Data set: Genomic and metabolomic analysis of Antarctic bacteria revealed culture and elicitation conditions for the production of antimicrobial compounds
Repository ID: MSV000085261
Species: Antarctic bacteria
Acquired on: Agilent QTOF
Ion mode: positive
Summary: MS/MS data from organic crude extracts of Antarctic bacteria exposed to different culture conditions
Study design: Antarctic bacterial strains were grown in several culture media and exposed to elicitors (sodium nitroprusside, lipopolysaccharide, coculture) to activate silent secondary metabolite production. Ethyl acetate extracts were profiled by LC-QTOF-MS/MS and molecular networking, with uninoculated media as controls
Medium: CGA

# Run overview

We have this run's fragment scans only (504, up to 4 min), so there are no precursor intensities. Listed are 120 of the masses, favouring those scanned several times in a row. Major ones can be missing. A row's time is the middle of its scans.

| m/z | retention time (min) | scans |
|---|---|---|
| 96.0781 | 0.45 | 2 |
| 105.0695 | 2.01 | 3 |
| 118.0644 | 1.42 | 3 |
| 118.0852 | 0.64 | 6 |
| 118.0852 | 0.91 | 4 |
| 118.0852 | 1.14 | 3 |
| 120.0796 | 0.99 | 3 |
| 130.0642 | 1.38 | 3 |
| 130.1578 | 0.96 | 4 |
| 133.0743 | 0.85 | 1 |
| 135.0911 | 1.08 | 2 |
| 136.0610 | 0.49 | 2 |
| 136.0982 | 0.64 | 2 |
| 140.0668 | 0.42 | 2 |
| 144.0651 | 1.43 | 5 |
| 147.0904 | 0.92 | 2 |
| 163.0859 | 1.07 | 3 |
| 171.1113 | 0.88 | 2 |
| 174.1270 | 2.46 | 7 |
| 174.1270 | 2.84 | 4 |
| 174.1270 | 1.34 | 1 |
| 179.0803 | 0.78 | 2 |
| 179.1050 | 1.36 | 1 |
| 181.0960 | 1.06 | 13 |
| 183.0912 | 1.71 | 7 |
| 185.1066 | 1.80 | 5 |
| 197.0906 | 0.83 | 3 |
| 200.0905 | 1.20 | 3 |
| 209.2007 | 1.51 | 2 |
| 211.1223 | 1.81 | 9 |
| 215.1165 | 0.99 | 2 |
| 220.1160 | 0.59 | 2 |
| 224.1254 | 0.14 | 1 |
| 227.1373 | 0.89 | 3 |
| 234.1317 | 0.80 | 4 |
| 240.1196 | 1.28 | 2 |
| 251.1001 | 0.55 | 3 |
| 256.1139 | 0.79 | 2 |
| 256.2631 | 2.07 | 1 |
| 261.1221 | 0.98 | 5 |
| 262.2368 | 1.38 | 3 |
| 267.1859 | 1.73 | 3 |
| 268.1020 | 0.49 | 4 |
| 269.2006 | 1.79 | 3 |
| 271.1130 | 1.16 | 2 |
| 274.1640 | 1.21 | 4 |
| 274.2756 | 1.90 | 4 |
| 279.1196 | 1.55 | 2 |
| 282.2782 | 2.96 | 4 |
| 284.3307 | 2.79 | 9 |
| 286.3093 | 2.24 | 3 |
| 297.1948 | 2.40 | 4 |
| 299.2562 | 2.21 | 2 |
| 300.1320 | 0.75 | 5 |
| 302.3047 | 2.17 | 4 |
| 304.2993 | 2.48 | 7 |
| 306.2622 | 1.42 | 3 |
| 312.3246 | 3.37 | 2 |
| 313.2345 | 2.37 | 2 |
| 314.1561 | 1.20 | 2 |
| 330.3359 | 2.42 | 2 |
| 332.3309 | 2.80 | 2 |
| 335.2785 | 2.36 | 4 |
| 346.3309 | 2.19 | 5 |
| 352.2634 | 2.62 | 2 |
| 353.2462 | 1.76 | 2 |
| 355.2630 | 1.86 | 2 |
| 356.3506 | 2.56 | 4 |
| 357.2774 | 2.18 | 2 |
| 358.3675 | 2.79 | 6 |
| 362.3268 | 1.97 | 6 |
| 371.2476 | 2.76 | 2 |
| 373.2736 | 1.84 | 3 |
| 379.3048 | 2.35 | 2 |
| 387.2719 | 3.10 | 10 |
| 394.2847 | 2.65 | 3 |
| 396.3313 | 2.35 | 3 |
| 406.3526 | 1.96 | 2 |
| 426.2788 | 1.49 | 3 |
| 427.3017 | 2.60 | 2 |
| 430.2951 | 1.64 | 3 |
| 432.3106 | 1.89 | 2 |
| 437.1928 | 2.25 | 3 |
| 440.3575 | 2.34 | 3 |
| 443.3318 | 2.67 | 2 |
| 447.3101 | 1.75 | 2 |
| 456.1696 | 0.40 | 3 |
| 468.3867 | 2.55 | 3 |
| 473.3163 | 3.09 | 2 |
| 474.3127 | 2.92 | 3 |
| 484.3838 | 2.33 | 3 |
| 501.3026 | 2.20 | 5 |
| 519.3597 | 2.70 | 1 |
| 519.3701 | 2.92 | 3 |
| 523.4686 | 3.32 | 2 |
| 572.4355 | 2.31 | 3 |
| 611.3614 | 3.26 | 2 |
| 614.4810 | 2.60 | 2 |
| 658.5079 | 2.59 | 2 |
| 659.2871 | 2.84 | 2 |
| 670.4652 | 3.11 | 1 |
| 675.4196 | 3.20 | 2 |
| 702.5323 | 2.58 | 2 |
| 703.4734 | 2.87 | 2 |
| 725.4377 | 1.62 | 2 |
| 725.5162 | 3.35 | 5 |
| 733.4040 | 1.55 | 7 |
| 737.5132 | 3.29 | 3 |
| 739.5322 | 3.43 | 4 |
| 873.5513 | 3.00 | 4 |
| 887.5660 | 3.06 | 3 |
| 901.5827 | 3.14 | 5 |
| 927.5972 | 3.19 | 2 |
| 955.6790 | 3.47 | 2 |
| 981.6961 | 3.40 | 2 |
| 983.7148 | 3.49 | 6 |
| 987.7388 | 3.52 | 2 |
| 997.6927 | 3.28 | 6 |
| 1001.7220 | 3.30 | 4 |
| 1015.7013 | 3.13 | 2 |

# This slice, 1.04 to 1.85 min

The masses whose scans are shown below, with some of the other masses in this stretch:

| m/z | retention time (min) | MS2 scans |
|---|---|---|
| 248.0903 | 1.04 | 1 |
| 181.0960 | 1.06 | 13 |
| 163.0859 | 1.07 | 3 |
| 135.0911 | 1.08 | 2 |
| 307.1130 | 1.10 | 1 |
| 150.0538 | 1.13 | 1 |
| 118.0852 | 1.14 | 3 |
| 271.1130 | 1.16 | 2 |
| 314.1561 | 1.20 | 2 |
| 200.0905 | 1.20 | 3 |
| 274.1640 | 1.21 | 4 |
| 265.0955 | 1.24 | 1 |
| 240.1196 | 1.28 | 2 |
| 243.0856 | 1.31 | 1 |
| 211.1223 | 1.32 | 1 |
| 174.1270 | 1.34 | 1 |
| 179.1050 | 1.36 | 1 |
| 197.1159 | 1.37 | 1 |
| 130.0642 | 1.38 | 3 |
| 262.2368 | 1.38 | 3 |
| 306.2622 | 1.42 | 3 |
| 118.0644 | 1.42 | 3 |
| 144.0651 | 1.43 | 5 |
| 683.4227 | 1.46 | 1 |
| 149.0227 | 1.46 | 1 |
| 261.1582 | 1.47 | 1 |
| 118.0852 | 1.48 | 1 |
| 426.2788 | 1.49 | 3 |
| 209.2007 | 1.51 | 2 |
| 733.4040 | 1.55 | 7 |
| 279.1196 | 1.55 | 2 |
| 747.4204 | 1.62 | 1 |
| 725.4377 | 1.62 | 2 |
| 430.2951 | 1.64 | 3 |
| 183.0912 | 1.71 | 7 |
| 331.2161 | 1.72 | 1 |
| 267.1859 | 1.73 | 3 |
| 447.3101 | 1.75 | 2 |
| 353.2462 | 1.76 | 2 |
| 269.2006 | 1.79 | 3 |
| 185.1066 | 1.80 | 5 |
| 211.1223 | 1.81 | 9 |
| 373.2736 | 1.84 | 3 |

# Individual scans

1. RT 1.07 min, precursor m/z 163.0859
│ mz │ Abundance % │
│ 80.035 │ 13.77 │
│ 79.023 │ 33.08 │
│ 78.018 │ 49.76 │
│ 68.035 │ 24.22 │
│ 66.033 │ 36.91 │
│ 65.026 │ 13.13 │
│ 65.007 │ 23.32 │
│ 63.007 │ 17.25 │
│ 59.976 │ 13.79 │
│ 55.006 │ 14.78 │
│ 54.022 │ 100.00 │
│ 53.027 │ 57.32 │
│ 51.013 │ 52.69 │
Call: Best ion formula, uncertain: C9H11N2O+. This ion alone may not settle the call. Estimated probability 0.82.
Assigned peaks:
66.033 = C4H4N+

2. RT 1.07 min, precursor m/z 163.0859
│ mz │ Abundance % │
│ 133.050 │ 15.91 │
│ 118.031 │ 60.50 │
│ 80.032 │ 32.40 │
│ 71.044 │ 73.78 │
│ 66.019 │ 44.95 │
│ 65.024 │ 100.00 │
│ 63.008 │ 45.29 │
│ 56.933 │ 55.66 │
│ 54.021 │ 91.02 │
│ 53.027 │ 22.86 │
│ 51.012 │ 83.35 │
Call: Best ion formula, uncertain: C9H11N2O+. Much of the strong signal is not assigned to this ion.

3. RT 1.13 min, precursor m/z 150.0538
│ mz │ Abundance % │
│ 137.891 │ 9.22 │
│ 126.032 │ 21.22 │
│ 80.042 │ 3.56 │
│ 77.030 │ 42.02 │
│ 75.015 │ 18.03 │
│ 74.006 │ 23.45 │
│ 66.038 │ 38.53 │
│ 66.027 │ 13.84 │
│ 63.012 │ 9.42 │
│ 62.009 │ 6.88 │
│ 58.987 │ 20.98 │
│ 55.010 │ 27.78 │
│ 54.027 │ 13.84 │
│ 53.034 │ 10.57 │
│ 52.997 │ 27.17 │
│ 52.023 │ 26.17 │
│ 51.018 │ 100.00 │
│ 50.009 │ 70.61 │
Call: Best ion formula, uncertain: C8H8NO2+. This scan alone may not settle the call. Much of the strong signal is not assigned to this ion.

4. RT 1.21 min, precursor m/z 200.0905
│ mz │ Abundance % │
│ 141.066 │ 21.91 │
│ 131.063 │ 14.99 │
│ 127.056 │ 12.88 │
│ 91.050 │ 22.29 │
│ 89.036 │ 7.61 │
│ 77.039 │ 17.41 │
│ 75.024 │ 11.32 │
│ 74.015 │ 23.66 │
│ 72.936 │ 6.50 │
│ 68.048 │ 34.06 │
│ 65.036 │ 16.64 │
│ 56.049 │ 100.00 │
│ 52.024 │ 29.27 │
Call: Neutral losses: C5H8O4 to 68.048. Ranked ion formulas (unconfirmed): C9H14NO4+ 0.54. If C9H14NO4+: assigned product ions: 77.039 C6H5+, 68.048 C4H6N+, 56.049 C3H6N+.

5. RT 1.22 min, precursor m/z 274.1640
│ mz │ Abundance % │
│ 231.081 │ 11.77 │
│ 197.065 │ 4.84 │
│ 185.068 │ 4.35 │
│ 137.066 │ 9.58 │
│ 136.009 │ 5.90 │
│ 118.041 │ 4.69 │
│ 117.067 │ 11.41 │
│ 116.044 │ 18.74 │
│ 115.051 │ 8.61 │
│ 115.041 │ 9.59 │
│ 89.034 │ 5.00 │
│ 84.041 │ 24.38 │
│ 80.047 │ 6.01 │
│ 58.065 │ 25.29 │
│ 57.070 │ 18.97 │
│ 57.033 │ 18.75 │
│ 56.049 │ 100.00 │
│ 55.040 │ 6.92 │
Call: By mass alone: 58.065 C3H8N+, 57.070 C4H9+, 57.033 C3H5O+, 56.049 C3H6N+.

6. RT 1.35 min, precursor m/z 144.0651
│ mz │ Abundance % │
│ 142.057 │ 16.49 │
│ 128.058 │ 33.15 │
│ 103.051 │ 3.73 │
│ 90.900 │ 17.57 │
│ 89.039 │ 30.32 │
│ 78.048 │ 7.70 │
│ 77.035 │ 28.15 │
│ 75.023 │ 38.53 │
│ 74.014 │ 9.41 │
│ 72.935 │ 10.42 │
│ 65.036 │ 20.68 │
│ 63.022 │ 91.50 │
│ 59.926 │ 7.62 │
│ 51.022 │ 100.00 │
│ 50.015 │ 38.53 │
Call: Ion formula C6H10NO3+; adduct and structure open. Estimated probability 0.90.
Assigned peaks:
51.022 = C4H3+
63.022 = C5H3+

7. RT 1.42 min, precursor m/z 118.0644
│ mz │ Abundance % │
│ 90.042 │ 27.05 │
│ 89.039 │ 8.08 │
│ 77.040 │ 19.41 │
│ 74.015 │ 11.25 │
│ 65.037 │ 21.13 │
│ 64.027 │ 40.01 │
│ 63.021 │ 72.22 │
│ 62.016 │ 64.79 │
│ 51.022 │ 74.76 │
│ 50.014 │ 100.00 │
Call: Ion formula C8H8N+; adduct and structure open. Estimated probability 1.00. Class: Indoles and derivatives.
Assigned peaks:
51.022 = C4H3+
63.021 = C5H3+
77.040 = C6H5+
89.039 = C7H5+

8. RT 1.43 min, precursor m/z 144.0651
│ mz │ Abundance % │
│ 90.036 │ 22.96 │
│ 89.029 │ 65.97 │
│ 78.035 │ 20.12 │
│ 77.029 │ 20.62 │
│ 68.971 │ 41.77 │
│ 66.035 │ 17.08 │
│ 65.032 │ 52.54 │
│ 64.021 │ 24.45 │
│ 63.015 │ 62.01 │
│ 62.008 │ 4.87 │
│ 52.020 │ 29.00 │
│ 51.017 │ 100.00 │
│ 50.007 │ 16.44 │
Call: Best ion formula, uncertain: C6H10NO3+. This scan alone may not settle the call. Much of the strong signal is not assigned to this ion.

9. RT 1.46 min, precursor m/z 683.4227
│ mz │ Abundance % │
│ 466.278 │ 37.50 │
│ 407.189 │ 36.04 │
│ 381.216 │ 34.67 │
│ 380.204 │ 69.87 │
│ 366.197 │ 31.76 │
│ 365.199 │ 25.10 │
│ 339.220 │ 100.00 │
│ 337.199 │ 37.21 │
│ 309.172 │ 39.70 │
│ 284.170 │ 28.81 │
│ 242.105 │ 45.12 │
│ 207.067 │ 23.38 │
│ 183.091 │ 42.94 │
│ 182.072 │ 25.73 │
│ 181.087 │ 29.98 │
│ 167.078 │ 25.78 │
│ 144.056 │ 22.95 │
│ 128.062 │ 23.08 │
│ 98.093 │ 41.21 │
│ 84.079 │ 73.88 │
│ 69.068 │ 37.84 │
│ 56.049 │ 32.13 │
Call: By mass alone: 69.068 C5H9+, 56.049 C3H6N+.

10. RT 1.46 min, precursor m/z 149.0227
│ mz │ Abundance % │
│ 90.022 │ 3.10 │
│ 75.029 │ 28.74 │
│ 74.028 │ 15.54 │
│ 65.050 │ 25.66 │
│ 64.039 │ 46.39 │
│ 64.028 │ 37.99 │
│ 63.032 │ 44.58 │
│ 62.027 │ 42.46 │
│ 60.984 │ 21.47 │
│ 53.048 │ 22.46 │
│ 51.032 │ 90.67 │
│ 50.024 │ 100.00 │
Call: Best ion formula, uncertain: C8H5O3+. Much of the strong signal is not assigned to this ion.

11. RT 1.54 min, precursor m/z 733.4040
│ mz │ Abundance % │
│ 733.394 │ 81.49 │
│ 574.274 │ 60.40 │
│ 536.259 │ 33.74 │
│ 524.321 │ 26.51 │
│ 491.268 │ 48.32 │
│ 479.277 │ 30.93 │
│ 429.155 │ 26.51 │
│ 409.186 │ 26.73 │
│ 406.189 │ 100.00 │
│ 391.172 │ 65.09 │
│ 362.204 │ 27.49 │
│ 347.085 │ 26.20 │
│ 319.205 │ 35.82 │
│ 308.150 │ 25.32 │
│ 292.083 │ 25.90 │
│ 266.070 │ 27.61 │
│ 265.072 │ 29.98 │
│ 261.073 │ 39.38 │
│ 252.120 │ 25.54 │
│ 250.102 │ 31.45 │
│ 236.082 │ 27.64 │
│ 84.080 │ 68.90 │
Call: By mass alone: 84.080 C5H10N+. Often a marker: 84.080 (lysine or pipecolate immonium); isomers are possible.

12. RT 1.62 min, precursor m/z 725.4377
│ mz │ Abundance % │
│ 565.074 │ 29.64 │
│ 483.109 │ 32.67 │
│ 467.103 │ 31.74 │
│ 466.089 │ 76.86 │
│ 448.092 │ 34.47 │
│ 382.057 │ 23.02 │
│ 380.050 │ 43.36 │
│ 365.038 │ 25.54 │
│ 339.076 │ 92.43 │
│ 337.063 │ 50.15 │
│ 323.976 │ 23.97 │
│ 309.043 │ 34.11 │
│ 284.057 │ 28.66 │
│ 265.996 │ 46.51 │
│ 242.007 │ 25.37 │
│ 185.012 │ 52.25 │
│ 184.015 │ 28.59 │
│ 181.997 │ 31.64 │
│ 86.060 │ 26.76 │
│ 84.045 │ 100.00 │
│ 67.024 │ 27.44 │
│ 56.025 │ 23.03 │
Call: By mass alone: 86.060 C4H8NO+, 84.045 C4H6NO+. Often a marker: 84.045 (glutamate or glutamine fragment); isomers are possible.

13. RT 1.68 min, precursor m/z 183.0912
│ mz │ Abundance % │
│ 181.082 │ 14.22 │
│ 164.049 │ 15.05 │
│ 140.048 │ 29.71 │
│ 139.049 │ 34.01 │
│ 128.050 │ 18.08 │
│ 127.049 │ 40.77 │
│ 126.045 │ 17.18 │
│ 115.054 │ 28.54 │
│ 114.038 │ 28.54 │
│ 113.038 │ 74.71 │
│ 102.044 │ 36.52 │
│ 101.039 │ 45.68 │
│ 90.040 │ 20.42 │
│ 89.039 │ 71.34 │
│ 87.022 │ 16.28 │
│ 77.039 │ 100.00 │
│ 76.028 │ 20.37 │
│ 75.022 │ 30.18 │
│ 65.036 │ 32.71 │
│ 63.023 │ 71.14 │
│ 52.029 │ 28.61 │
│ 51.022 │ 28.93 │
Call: Likely formula C12H10N2 ([M+H]+, ion C12H11N2+). Estimated probability 0.96.
Chance of each structure for C12H10N2 [M+H]+:
5,10-dihydrophenazine, c1ccc2c(c1)Nc1ccccc1N2 (7%)
9H-carbazol-3-amine, Nc1ccc2[nH]c3ccccc3c2c1 (5%)
other (88%)
Assigned peaks:
51.022 = C4H3+
63.023 = C5H3+
77.039 = C6H5+
89.039 = C7H5+
101.039 = C8H5+
113.038 = C9H5+
115.054 = C9H7+
140.048 = C10H6N+

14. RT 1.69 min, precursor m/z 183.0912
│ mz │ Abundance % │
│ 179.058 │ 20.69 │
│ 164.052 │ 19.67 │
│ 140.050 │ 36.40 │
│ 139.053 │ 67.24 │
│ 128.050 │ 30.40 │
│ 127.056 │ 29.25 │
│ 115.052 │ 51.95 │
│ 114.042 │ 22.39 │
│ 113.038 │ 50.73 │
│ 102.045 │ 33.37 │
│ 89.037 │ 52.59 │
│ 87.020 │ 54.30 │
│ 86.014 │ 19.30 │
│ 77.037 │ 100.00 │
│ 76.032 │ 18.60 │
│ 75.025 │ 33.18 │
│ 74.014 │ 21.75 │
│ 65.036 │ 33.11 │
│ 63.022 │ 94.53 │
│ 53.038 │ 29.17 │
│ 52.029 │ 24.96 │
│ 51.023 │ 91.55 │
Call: Likely formula C12H10N2 ([M+H]+, ion C12H11N2+). Estimated probability 0.97.
Chance of each structure for C12H10N2 [M+H]+:
5,10-dihydrophenazine, c1ccc2c(c1)Nc1ccccc1N2 (7%)
9H-carbazol-3-amine, Nc1ccc2[nH]c3ccccc3c2c1 (5%)
other (88%)
Assigned peaks:
51.023 = C4H3+
53.038 = C4H5+
63.022 = C5H3+
77.037 = C6H5+
89.037 = C7H5+
113.038 = C9H5+
128.050 = C9H6N+
139.053 = C11H7+
140.050 = C10H6N+

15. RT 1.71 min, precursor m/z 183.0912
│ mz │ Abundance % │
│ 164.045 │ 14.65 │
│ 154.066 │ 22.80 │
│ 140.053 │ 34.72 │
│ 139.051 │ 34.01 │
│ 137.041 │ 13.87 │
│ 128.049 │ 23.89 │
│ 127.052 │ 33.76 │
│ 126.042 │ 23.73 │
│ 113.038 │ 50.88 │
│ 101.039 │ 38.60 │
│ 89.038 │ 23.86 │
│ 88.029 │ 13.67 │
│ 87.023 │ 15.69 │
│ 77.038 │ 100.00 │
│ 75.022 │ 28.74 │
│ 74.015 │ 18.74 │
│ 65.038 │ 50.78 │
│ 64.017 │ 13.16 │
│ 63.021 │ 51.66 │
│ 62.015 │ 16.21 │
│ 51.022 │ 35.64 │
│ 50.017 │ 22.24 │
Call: Likely formula C12H10N2 ([M+H]+, ion C12H11N2+). Estimated probability 0.96.
Chance of each structure for C12H10N2 [M+H]+:
5,10-dihydrophenazine, c1ccc2c(c1)Nc1ccccc1N2 (7%)
9H-carbazol-3-amine, Nc1ccc2[nH]c3ccccc3c2c1 (5%)
other (88%)
Assigned peaks:
51.022 = C4H3+
63.021 = C5H3+
64.017 = C4H2N+
65.038 = C5H5+
77.038 = C6H5+
89.038 = C7H5+
101.039 = C8H5+
113.038 = C9H5+
128.049 = C9H6N+
154.066 = C11H8N+

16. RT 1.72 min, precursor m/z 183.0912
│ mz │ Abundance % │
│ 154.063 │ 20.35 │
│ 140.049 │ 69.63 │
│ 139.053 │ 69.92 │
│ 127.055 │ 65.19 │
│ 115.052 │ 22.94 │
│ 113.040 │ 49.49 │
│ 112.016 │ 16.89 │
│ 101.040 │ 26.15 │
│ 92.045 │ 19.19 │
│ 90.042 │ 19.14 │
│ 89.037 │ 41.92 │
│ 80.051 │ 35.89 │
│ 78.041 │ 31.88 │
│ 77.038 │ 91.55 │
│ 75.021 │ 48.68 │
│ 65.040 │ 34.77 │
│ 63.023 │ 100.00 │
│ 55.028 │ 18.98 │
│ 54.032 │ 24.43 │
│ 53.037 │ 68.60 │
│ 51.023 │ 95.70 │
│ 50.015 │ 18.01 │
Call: Likely formula C12H10N2 ([M+H]+, ion C12H11N2+). Estimated probability 0.95.
Chance of each structure for C12H10N2 [M+H]+:
5,10-dihydrophenazine, c1ccc2c(c1)Nc1ccccc1N2 (7%)
9H-carbazol-3-amine, Nc1ccc2[nH]c3ccccc3c2c1 (5%)
other (88%)
Assigned peaks:
51.023 = C4H3+
55.028 = C2H3N2+
63.023 = C5H3+
65.040 = C5H5+
77.038 = C6H5+
89.037 = C7H5+
113.040 = C9H5+
127.055 = C10H7+
139.053 = C11H7+
140.049 = C10H6N+
154.063 = C11H8N+

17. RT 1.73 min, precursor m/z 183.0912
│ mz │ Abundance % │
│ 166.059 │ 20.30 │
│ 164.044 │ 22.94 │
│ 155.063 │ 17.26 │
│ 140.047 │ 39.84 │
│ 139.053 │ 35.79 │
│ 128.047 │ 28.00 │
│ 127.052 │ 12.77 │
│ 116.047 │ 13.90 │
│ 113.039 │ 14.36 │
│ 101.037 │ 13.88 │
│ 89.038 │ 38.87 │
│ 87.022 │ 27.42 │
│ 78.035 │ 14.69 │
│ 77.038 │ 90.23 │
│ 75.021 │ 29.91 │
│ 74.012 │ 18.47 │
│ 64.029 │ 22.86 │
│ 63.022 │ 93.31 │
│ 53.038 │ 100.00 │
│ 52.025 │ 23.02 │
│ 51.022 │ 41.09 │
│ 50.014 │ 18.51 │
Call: Likely formula C12H10N2 ([M+H]+, ion C12H11N2+). Estimated probability 0.96.
Chance of each structure for C12H10N2 [M+H]+:
5,10-dihydrophenazine, c1ccc2c(c1)Nc1ccccc1N2 (19%)
9H-carbazol-3-amine, Nc1ccc2[nH]c3ccccc3c2c1 (4%)
other (77%)
Assigned peaks:
51.022 = C4H3+
53.038 = C4H5+
63.022 = C5H3+
77.038 = C6H5+
89.038 = C7H5+
101.037 = C8H5+
113.039 = C9H5+
128.047 = C9H6N+
139.053 = C11H7+

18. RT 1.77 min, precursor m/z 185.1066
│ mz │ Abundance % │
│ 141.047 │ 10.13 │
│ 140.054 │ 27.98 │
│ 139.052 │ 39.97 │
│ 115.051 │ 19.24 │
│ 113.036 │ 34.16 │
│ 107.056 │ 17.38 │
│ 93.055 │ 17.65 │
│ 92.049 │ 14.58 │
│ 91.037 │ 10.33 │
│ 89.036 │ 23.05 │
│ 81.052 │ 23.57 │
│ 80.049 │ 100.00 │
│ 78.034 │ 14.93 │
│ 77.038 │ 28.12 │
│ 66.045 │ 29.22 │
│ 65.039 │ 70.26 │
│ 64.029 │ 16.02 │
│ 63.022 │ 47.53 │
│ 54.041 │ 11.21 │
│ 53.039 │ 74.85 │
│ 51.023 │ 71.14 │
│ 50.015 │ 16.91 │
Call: Likely formula C12H12N2 ([M+H]+, ion C12H13N2+). Estimated probability 0.99.
Assigned peaks:
51.023 = C4H3+
53.039 = C4H5+
63.022 = C5H3+
65.039 = C5H5+
77.038 = C6H5+
78.034 = C5H4N+
80.049 = C5H6N+
92.049 = C6H6N+

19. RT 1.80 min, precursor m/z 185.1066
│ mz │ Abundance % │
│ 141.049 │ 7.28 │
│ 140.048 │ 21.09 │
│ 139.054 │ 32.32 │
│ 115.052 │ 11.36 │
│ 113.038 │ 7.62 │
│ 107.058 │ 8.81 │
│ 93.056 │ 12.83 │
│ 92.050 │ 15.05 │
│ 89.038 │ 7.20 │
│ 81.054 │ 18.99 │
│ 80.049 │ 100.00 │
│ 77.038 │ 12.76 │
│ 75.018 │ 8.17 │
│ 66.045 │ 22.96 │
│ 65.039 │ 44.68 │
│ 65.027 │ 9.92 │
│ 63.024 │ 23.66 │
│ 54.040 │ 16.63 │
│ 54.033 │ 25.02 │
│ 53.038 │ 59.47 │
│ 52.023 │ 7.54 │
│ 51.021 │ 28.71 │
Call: Likely formula C12H12N2 ([M+H]+, ion C12H13N2+). Estimated probability 0.98.
Assigned peaks:
51.021 = C4H3+
53.038 = C4H5+
54.033 = C3H4N+
63.024 = C5H3+
65.039 = C5H5+
77.038 = C6H5+
80.049 = C5H6N+
89.038 = C7H5+
92.050 = C6H6N+
113.038 = C9H5+
139.054 = C11H7+
140.048 = C10H6N+

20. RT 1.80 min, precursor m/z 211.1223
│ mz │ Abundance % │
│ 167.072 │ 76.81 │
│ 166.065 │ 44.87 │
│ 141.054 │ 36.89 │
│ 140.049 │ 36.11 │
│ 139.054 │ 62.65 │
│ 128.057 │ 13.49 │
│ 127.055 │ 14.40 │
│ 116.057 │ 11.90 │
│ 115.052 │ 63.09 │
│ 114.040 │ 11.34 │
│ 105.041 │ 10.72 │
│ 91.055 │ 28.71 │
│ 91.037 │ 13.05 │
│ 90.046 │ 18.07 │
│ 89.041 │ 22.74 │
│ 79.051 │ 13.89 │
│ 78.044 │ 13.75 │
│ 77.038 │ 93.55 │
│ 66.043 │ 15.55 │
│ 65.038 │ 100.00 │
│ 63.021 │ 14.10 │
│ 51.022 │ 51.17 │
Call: Likely formula C14H14N2 ([M+H]+, ion C14H15N2+). Estimated probability 0.88.
Chance of each structure for C14H14N2 [M+H]+:
N,N-diphenylaziridin-1-amine, c1ccc(N(c2ccccc2)N2CC2)cc1 (7%)
2-ethenyl-1,1-diphenylhydrazine, C=CNN(c1ccccc1)c1ccccc1 (5%)
other (88%)
Assigned peaks:
51.022 = C4H3+
63.021 = C5H3+
65.038 = C5H5+
77.038 = C6H5+
91.055 = C7H7+
115.052 = C9H7+
127.055 = C10H7+
139.054 = C11H7+
140.049 = C10H6N+
166.065 = C12H8N+

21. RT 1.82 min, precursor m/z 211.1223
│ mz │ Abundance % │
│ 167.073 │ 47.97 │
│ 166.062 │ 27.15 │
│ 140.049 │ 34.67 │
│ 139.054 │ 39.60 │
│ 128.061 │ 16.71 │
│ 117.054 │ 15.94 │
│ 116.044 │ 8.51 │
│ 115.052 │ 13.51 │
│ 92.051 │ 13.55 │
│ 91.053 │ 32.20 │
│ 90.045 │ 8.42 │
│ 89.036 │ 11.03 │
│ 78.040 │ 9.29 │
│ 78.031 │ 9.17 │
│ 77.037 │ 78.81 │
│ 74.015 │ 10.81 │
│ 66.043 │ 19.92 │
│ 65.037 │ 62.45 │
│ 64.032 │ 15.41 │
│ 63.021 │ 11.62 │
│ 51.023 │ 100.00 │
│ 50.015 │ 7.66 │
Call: Likely formula C14H14N2 ([M+H]+, ion C14H15N2+). Estimated probability 0.88.
Chance of each structure for C14H14N2 [M+H]+:
N,N-diphenylaziridin-1-amine, c1ccc(N(c2ccccc2)N2CC2)cc1 (7%)
2-ethenyl-1,1-diphenylhydrazine, C=CNN(c1ccccc1)c1ccccc1 (5%)
other (88%)
Assigned peaks:
51.023 = C4H3+
63.021 = C5H3+
65.037 = C5H5+
77.037 = C6H5+
91.053 = C7H7+
139.054 = C11H7+
140.049 = C10H6N+

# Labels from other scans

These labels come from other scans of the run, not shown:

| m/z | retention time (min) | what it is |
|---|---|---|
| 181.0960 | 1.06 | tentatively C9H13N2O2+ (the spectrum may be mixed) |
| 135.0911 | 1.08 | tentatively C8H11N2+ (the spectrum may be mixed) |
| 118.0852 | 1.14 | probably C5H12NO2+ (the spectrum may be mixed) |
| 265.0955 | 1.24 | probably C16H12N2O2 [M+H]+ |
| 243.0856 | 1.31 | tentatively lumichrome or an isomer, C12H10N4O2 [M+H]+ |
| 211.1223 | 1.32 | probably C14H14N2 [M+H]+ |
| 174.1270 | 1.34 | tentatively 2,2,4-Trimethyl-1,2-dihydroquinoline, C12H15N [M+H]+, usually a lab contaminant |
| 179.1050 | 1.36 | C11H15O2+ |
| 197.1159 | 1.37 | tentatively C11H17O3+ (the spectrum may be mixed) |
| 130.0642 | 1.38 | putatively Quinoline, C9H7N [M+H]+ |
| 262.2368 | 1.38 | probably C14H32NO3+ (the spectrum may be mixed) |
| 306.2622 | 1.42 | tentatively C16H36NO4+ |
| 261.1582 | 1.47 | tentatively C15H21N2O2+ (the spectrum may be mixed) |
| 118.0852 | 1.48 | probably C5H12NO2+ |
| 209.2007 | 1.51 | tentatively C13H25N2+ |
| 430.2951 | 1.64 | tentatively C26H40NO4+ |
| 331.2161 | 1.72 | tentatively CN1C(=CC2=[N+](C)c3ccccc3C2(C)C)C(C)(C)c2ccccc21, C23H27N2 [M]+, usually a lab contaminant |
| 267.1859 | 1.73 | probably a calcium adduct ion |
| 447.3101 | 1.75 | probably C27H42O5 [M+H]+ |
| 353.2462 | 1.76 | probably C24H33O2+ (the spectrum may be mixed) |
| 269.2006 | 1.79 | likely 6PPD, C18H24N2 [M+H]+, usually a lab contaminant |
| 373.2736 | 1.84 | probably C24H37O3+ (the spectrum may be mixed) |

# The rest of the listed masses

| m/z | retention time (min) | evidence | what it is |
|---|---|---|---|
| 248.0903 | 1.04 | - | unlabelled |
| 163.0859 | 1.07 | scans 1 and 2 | tentatively C9H11N2O+ |
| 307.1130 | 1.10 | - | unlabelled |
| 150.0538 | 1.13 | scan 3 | tentatively C8H8NO2+ (the spectrum may be mixed) |
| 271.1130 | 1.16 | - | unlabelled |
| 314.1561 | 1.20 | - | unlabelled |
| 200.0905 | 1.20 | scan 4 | unlabelled |
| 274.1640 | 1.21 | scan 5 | unlabelled |
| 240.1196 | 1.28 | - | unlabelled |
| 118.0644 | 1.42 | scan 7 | C8H8N+ |
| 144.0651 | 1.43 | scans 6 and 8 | C6H10NO3+ |
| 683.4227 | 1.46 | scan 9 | unlabelled |
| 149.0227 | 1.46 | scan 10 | tentatively C8H5O3+ (the spectrum may be mixed) |
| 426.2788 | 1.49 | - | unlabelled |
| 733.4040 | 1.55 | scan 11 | unlabelled |
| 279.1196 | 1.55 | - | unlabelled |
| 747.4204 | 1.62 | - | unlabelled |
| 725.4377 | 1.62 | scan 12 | unlabelled |
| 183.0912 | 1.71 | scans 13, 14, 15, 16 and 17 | probably C12H10N2 [M+H]+ |
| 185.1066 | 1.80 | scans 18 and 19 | probably C12H12N2 [M+H]+ |
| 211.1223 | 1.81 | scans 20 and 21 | probably C14H14N2 [M+H]+ |